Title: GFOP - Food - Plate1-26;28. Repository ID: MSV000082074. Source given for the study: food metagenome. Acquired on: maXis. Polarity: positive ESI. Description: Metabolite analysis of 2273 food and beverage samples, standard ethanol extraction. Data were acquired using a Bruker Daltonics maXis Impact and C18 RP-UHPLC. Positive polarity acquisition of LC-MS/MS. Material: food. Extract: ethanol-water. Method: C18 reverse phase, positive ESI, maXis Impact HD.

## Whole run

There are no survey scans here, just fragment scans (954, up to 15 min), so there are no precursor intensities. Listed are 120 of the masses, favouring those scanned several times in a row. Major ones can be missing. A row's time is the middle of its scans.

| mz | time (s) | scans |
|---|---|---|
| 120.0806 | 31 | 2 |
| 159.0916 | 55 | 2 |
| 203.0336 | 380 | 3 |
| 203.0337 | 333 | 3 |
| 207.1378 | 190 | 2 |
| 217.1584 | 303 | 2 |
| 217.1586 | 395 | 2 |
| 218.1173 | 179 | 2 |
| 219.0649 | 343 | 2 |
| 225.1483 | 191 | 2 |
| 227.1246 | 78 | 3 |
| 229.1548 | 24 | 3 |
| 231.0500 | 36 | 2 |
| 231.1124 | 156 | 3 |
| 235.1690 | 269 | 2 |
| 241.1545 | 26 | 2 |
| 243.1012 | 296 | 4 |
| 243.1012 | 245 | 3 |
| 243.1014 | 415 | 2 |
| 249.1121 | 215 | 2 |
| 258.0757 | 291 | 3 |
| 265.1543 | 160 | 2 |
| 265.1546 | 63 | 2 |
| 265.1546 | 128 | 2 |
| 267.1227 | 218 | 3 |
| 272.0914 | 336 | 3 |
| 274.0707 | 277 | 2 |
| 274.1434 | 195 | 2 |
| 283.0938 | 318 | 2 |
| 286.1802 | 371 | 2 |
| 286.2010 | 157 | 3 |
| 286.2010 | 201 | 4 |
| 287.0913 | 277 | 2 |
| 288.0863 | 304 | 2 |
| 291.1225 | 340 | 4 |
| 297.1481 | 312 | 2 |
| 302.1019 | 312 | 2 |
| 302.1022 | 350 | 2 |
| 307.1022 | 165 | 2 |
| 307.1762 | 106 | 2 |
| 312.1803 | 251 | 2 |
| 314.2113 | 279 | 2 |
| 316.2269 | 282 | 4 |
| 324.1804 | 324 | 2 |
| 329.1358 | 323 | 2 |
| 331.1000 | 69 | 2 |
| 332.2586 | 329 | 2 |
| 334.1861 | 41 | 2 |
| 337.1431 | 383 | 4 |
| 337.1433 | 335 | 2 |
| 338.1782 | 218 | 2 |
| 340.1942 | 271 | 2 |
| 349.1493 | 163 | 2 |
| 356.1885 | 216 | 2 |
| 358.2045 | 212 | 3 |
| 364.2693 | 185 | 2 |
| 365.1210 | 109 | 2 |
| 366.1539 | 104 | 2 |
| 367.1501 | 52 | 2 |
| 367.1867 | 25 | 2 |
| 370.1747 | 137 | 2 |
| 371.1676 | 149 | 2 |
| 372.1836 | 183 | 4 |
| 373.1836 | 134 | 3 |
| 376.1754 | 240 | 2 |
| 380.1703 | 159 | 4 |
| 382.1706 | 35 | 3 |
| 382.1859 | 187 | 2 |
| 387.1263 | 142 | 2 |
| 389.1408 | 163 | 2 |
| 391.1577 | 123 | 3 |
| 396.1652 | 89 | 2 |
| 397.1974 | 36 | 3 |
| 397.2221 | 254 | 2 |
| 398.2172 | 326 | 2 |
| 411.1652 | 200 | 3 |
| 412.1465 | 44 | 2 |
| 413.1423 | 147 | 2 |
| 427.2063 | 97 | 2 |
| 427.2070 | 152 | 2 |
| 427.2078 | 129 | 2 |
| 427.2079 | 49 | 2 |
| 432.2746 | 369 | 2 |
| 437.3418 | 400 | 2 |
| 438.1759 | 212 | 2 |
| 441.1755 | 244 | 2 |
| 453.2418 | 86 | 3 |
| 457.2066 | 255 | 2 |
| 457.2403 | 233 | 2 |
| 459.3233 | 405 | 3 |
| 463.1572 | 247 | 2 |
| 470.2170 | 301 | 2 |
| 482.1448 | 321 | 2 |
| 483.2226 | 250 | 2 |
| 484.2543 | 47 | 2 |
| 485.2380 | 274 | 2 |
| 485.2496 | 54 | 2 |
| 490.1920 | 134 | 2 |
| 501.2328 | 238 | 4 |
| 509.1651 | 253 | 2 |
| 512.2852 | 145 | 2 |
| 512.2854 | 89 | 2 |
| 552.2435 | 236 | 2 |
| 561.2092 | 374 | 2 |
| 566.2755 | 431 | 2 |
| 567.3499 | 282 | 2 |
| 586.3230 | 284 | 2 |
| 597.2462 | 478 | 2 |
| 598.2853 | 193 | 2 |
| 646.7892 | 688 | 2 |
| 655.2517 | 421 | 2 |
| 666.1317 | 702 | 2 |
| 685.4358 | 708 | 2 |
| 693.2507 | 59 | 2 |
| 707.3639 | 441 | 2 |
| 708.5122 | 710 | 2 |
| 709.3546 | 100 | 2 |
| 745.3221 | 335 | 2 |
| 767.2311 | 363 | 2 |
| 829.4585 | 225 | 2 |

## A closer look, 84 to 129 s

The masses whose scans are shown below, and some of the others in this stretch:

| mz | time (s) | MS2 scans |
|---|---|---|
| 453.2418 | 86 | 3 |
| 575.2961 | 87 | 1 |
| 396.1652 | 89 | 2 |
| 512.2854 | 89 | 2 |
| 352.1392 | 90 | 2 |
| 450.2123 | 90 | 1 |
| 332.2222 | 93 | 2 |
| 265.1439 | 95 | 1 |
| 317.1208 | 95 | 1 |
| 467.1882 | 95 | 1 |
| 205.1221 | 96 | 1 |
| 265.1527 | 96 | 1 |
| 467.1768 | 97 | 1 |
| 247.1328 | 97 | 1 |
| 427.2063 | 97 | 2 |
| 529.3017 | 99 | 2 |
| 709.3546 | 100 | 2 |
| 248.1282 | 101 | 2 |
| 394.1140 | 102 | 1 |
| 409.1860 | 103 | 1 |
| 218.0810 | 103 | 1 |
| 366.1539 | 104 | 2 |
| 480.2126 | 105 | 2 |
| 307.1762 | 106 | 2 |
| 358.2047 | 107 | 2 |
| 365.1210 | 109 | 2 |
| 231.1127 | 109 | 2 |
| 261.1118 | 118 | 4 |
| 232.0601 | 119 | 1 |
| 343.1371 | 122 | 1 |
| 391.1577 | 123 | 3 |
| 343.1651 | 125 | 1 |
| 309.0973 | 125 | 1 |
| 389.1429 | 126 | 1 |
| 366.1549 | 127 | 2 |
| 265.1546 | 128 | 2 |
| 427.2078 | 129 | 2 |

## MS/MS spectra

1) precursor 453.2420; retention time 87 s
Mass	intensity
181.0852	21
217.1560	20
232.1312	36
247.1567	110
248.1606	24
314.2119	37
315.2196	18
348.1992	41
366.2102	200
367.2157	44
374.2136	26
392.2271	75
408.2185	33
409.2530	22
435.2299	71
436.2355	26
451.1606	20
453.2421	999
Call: Neutral losses: H2O to 435.2299, CO2 to 409.2530. Formula: undetermined. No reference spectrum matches.

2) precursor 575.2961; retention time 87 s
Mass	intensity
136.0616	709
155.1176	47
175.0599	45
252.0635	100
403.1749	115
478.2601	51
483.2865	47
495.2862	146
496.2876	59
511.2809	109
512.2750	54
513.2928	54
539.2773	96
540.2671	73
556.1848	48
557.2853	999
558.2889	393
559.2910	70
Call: Neutral losses: H2O to 557.2853, CH2O2 + H2O to 511.2809. By mass alone: 136.0616 C5H6N5+. Commonly read as 136.0616 (protonated adenine), though other structures fit. Formula: undetermined. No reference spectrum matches.

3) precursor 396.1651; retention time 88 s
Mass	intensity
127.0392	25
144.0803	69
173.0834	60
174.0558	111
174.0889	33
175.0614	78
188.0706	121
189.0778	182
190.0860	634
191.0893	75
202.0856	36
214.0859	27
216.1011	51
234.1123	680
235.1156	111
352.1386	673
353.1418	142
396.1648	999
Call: Neutral losses: C6H10O5 to 234.1123. Likely formula C19H25NO8 ([M+H]+, ion C19H26NO8+). Confidence 0.79.

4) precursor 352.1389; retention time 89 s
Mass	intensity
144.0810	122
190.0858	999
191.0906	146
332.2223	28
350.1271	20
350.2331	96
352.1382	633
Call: Likely formula C17H21NO7 ([M+H]+, ion C17H22NO7+). Confidence 0.93.
Structure candidates for C17H21NO7 [M+H]+, most likely first:
  Cn1c(=O)cc(COC2OC(CO)C(O)C(O)C2O)c2ccccc21 (in silico): 9%
  Cn1c(COC2OC(CO)C(O)C(O)C2O)cc(=O)c2ccccc21 (in silico): 8%
  other: 83%

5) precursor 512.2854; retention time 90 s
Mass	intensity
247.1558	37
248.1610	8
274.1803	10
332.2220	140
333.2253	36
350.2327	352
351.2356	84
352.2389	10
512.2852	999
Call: Neutral losses: C6H10O5 to 350.2327, C6H12O6 to 332.2220. Likely formula C26H41NO9 ([M+H]+, ion C26H42NO9+). Confidence 0.80.

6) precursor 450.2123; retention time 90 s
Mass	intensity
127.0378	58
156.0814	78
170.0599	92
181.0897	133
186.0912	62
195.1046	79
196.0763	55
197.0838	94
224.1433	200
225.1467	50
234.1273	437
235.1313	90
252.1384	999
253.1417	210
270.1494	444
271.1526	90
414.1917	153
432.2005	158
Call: Likely formula C23H31NO8 ([M+H]+, ion C23H32NO8+). Confidence 0.93.

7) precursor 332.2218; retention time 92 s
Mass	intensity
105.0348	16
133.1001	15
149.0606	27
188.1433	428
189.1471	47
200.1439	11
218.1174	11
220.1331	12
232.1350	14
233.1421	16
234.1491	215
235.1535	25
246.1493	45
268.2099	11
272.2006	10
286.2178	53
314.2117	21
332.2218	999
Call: Fragment formulas: 246.1493 C15H20NO2+, 234.1491 C14H20NO2+, 188.1433 C13H18N+. Ion formula C20H30NO3+; adduct and structure open. Confidence 0.98.

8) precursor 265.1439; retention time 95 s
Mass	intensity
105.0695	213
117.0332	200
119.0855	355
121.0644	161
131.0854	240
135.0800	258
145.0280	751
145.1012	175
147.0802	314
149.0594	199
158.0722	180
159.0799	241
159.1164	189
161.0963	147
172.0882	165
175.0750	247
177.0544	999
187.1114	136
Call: Neutral losses: C6H10O4 to 119.0855. Likely formula C15H20O4 ([M+H]+, ion C15H21O4+). Confidence 0.73.

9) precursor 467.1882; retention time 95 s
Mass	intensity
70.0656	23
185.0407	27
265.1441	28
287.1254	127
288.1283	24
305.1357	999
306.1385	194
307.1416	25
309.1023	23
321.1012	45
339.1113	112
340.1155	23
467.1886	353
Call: Neutral losses: C6H10O5 to 305.1357, C6H12O6 to 287.1254. Formula: undetermined. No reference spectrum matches.

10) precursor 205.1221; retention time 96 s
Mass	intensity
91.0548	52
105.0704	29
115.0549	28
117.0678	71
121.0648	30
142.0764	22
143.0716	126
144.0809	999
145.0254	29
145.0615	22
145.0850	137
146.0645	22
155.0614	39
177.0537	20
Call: Tentative composition C13H17O2+. This spectrum alone may not be enough to confirm it. Much of the strong signal is not assigned to this ion.

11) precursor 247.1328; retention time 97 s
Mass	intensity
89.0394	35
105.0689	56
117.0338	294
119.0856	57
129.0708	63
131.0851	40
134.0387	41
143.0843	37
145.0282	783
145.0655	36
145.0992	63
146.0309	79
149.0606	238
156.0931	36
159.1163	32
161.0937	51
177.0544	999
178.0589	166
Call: Comes out with scan 8, and together they fit one molecule, C15H20O4, as [M+H]+ there and [M+H-H2O]+ here. The ion is then C15H19O3+.

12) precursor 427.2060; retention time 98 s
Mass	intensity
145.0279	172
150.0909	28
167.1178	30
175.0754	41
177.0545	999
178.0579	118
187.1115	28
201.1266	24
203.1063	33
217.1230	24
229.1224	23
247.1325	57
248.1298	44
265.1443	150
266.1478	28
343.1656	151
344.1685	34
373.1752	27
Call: Likely formula C20H30N2O8 ([M+H]+, ion C20H31N2O8+). Confidence 0.92.
Structure candidates for C20H30N2O8 [M+H]+, most likely first:
  COc1cc(C=CC(=O)NCCCCNCC(=O)C(O)C(O)C(O)CO)ccc1O (in silico): 21%
  other: 79%

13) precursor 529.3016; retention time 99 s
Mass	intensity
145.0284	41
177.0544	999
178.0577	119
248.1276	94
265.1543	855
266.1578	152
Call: Assigned ions: 265.1543 C14H21N2O3+, 248.1276 C14H18NO3+, 177.0544 C10H9O3+, 145.0284 C9H5O2+. Ion formula C28H41N4O6+; adduct and structure open. Confidence 0.99. Likely class: Cinnamic acids and derivatives.

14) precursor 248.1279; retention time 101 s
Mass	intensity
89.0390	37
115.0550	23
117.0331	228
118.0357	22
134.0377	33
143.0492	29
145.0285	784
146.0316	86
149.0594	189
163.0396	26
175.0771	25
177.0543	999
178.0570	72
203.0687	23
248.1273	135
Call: Assigned ions: 177.0543 C10H9O3+, 149.0594 C9H9O2+, 145.0285 C9H5O2+, 117.0331 C8H5O+. Ion formula C14H18NO3+; adduct and structure open. Confidence 1.00. Likely class: Cinnamic acids and derivatives.

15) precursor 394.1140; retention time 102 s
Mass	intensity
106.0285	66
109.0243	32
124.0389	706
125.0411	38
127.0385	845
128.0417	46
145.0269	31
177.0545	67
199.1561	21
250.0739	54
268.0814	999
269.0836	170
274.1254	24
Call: Assigned product ions: 268.0814 C12H14NO6+, 177.0545 C10H9O3+, 127.0385 C6H7O3+, 124.0389 C6H6NO2+. Likely formula C18H19NO9 ([M+H]+, ion C18H20NO9+). Confidence 0.99.
Structure candidates for C18H19NO9 [M+H]+, most likely first:
  Cc1occc(=O)c1OC1OC(COC(=O)c2cccnc2)C(O)C(O)C1O (in silico): 23%
  other: 77%

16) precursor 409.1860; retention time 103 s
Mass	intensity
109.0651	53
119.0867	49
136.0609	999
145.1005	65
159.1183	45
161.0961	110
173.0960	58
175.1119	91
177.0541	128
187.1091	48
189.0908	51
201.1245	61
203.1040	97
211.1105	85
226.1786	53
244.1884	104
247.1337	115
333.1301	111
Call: Neutral losses: C6H10O5 to 247.1337. Tentative composition C21H29O8+. Much of the strong signal is not assigned to this ion.

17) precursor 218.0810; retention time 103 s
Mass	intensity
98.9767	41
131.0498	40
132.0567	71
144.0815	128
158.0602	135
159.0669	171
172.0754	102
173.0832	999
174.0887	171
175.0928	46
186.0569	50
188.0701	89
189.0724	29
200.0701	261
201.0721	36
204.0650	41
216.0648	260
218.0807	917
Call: Neutral losses: H2O to 200.0701, CH2O2 to 172.0754, C2H4O2 to 158.0602, C2H2O3 to 144.0815. [M+H]+ of C12H11NO3; best candidate, uncertain: 2-(1-methyl-4-oxoquinolin-2-yl)acetic acid, Cn1c(CC(=O)O)cc(=O)c2ccccc21. Confidence 0.54.
Structure candidates for C12H11NO3 [M+H]+, most likely first:
  2-(1-methyl-4-oxoquinolin-2-yl)acetic acid, Cn1c(CC(=O)O)cc(=O)c2ccccc21: 54%
  2-(1-methyl-2-oxoquinolin-4-yl)acetic acid, Cn1c(=O)cc(CC(=O)O)c2ccccc21: 6%
  other: 40%

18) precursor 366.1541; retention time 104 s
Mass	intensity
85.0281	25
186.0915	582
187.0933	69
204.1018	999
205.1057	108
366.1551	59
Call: Neutral losses: C6H10O5 to 204.1018, C6H12O6 to 186.0915. Likely formula C18H23NO7 ([M+H]+, ion C18H24NO7+). Confidence 0.84.
Structure candidates for C18H23NO7 [M+H]+, most likely first:
  O=C(CCCc1c[nH]c2ccccc12)OC1OC(CO)C(O)C(O)C1O: 18%
  OCC1OC(OCCNc2cc(O)cc3ccccc23)C(O)C(O)C1O (in silico): 5%
  other: 77%

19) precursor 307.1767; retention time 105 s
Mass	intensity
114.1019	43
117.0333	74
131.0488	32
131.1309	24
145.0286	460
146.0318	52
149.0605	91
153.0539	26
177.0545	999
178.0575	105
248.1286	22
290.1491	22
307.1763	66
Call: Diagnostic: 177.0545 feruloyl acylium. Putatively Feruloyl agmatine (C15H22N4O3, [M+H]+): COc1cc(C=CC(=O)NCCCCN=C(N)N)ccc1O

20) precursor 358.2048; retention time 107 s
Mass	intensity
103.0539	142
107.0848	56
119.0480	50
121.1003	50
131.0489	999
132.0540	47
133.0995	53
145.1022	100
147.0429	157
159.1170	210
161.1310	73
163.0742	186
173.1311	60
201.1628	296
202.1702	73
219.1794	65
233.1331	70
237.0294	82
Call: By mass alone: 159.1170 C12H15+, 107.0848 C8H11+, 103.0539 C8H7+. Formula: undetermined. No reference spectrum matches.

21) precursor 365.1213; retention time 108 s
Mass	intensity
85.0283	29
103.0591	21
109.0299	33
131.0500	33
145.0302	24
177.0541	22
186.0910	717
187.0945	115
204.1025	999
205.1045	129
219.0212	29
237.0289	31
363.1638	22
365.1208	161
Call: Ion formula C16H22NaO8+; adduct and structure open. A better scan would help confirm this. Much of the strong signal is not assigned to this ion.

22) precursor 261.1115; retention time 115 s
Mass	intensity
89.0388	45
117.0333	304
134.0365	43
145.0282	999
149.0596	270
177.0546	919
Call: Ion formula C15H17O4+; adduct and structure open. Confidence 1.00. Likely class: Cinnamic acids and derivatives.

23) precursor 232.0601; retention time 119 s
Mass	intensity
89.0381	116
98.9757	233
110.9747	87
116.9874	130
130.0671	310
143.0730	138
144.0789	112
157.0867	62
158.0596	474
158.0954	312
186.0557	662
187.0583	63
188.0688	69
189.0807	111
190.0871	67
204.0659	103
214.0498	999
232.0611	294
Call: Ion formula C12H10NO4+; adduct and structure open. Confidence 0.97.

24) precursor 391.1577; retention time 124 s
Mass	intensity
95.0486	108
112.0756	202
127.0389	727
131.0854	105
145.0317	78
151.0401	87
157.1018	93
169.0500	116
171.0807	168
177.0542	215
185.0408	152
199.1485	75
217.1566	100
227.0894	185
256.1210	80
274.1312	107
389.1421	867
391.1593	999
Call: By mass alone: 131.0854 C10H11+, 127.0389 C6H7O3+, 112.0756 C6H10NO+. Formula: undetermined. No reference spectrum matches.

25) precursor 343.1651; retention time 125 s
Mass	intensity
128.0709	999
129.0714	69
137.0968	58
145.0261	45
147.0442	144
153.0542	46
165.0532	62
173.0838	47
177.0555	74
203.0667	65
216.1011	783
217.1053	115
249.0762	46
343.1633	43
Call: Assigned product ions: 216.1011 C13H14NO2+, 147.0442 C9H7O2+, 137.0968 C9H13O+, 128.0709 C6H10NO2+. Ion formula C19H23N2O4+; adduct and structure open. Confidence 0.91.

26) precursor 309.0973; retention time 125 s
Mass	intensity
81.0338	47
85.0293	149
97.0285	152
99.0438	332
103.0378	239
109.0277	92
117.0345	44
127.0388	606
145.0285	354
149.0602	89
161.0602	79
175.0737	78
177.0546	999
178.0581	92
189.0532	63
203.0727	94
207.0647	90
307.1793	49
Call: Neutral losses: C5H8O4 to 177.0546. By mass alone: 127.0388 C6H7O3+, 99.0438 C5H7O2+, 97.0285 C5H5O2+. Formula: undetermined. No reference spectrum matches.

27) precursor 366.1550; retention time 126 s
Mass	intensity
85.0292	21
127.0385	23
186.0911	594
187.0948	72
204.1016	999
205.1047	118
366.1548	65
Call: Neutral losses: C6H10O5 to 204.1016, C6H12O6 to 186.0911. Likely formula C18H23NO7 ([M+H]+, ion C18H24NO7+). Confidence 0.84.
Structure candidates for C18H23NO7 [M+H]+, most likely first:
  O=C(CCCc1c[nH]c2ccccc12)OC1OC(CO)C(O)C(O)C1O: 18%
  OCC1OC(OCCNc2cc(O)cc3ccccc23)C(O)C(O)C1O (in silico): 5%
  other: 77%

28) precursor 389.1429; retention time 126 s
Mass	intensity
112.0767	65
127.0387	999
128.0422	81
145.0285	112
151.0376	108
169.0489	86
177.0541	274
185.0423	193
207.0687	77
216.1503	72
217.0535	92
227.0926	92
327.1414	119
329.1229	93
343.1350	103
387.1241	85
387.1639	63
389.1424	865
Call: By mass alone: 127.0387 C6H7O3+. Formula: undetermined. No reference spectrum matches.

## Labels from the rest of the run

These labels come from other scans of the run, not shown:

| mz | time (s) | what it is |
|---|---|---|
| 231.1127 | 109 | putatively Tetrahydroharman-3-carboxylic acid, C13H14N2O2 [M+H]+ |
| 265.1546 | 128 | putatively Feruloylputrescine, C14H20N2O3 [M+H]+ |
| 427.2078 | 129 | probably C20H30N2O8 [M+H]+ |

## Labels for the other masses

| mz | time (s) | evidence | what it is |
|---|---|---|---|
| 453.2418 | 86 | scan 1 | unlabelled |
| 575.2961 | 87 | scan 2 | unlabelled |
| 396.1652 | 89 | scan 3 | probably C19H25NO8 [M+H]+ |
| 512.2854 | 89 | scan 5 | probably C26H41NO9 [M+H]+ |
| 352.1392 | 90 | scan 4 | probably C17H21NO7 [M+H]+ |
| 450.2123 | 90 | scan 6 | probably C23H31NO8 [M+H]+ |
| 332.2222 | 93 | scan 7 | C20H30NO3+ |
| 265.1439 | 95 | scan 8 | probably C15H20O4 [M+H]+ |
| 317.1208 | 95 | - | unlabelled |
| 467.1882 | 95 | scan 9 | unlabelled |
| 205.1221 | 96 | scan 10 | tentatively C13H17O2+ (the spectrum may be mixed) |
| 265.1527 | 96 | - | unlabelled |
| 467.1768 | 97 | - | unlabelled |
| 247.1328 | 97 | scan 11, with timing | probably [M+H-H2O]+ of the molecule that gives 265.1439 (C15H20O4) |
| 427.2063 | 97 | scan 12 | probably C20H30N2O8 [M+H]+ |
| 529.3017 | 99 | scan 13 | C28H41N4O6+ |
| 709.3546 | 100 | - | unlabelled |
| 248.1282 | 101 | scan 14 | C14H18NO3+ |
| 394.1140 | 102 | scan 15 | probably C18H19NO9 [M+H]+ |
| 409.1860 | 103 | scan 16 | tentatively C21H29O8+ (the spectrum may be mixed) |
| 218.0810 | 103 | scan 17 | tentatively 2-(1-methyl-4-oxoquinolin-2-yl)acetic acid, C12H11NO3 [M+H]+ |
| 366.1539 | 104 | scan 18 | probably C18H23NO7 [M+H]+ |
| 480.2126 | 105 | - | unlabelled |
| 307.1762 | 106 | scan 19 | putatively Feruloyl agmatine, C15H22N4O3 [M+H]+ |
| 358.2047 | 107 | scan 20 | unlabelled |
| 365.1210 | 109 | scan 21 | probably C16H22NaO8+ (the spectrum may be mixed) |
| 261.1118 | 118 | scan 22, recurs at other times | C15H17O4+ (perhaps background, or a peak's tail) |
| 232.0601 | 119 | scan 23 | C12H10NO4+ |
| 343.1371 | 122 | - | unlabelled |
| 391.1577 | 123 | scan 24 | unlabelled |
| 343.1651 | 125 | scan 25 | C19H23N2O4+ |
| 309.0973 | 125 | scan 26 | unlabelled |
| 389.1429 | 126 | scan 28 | unlabelled |
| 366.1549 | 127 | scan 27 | probably C18H23NO7 [M+H]+ |

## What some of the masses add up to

- At 95 s, 2 masses probably come from one molecule, C15H20O4: 265.1439 [M+H]+ and 247.1328 [M+H-H2O]+.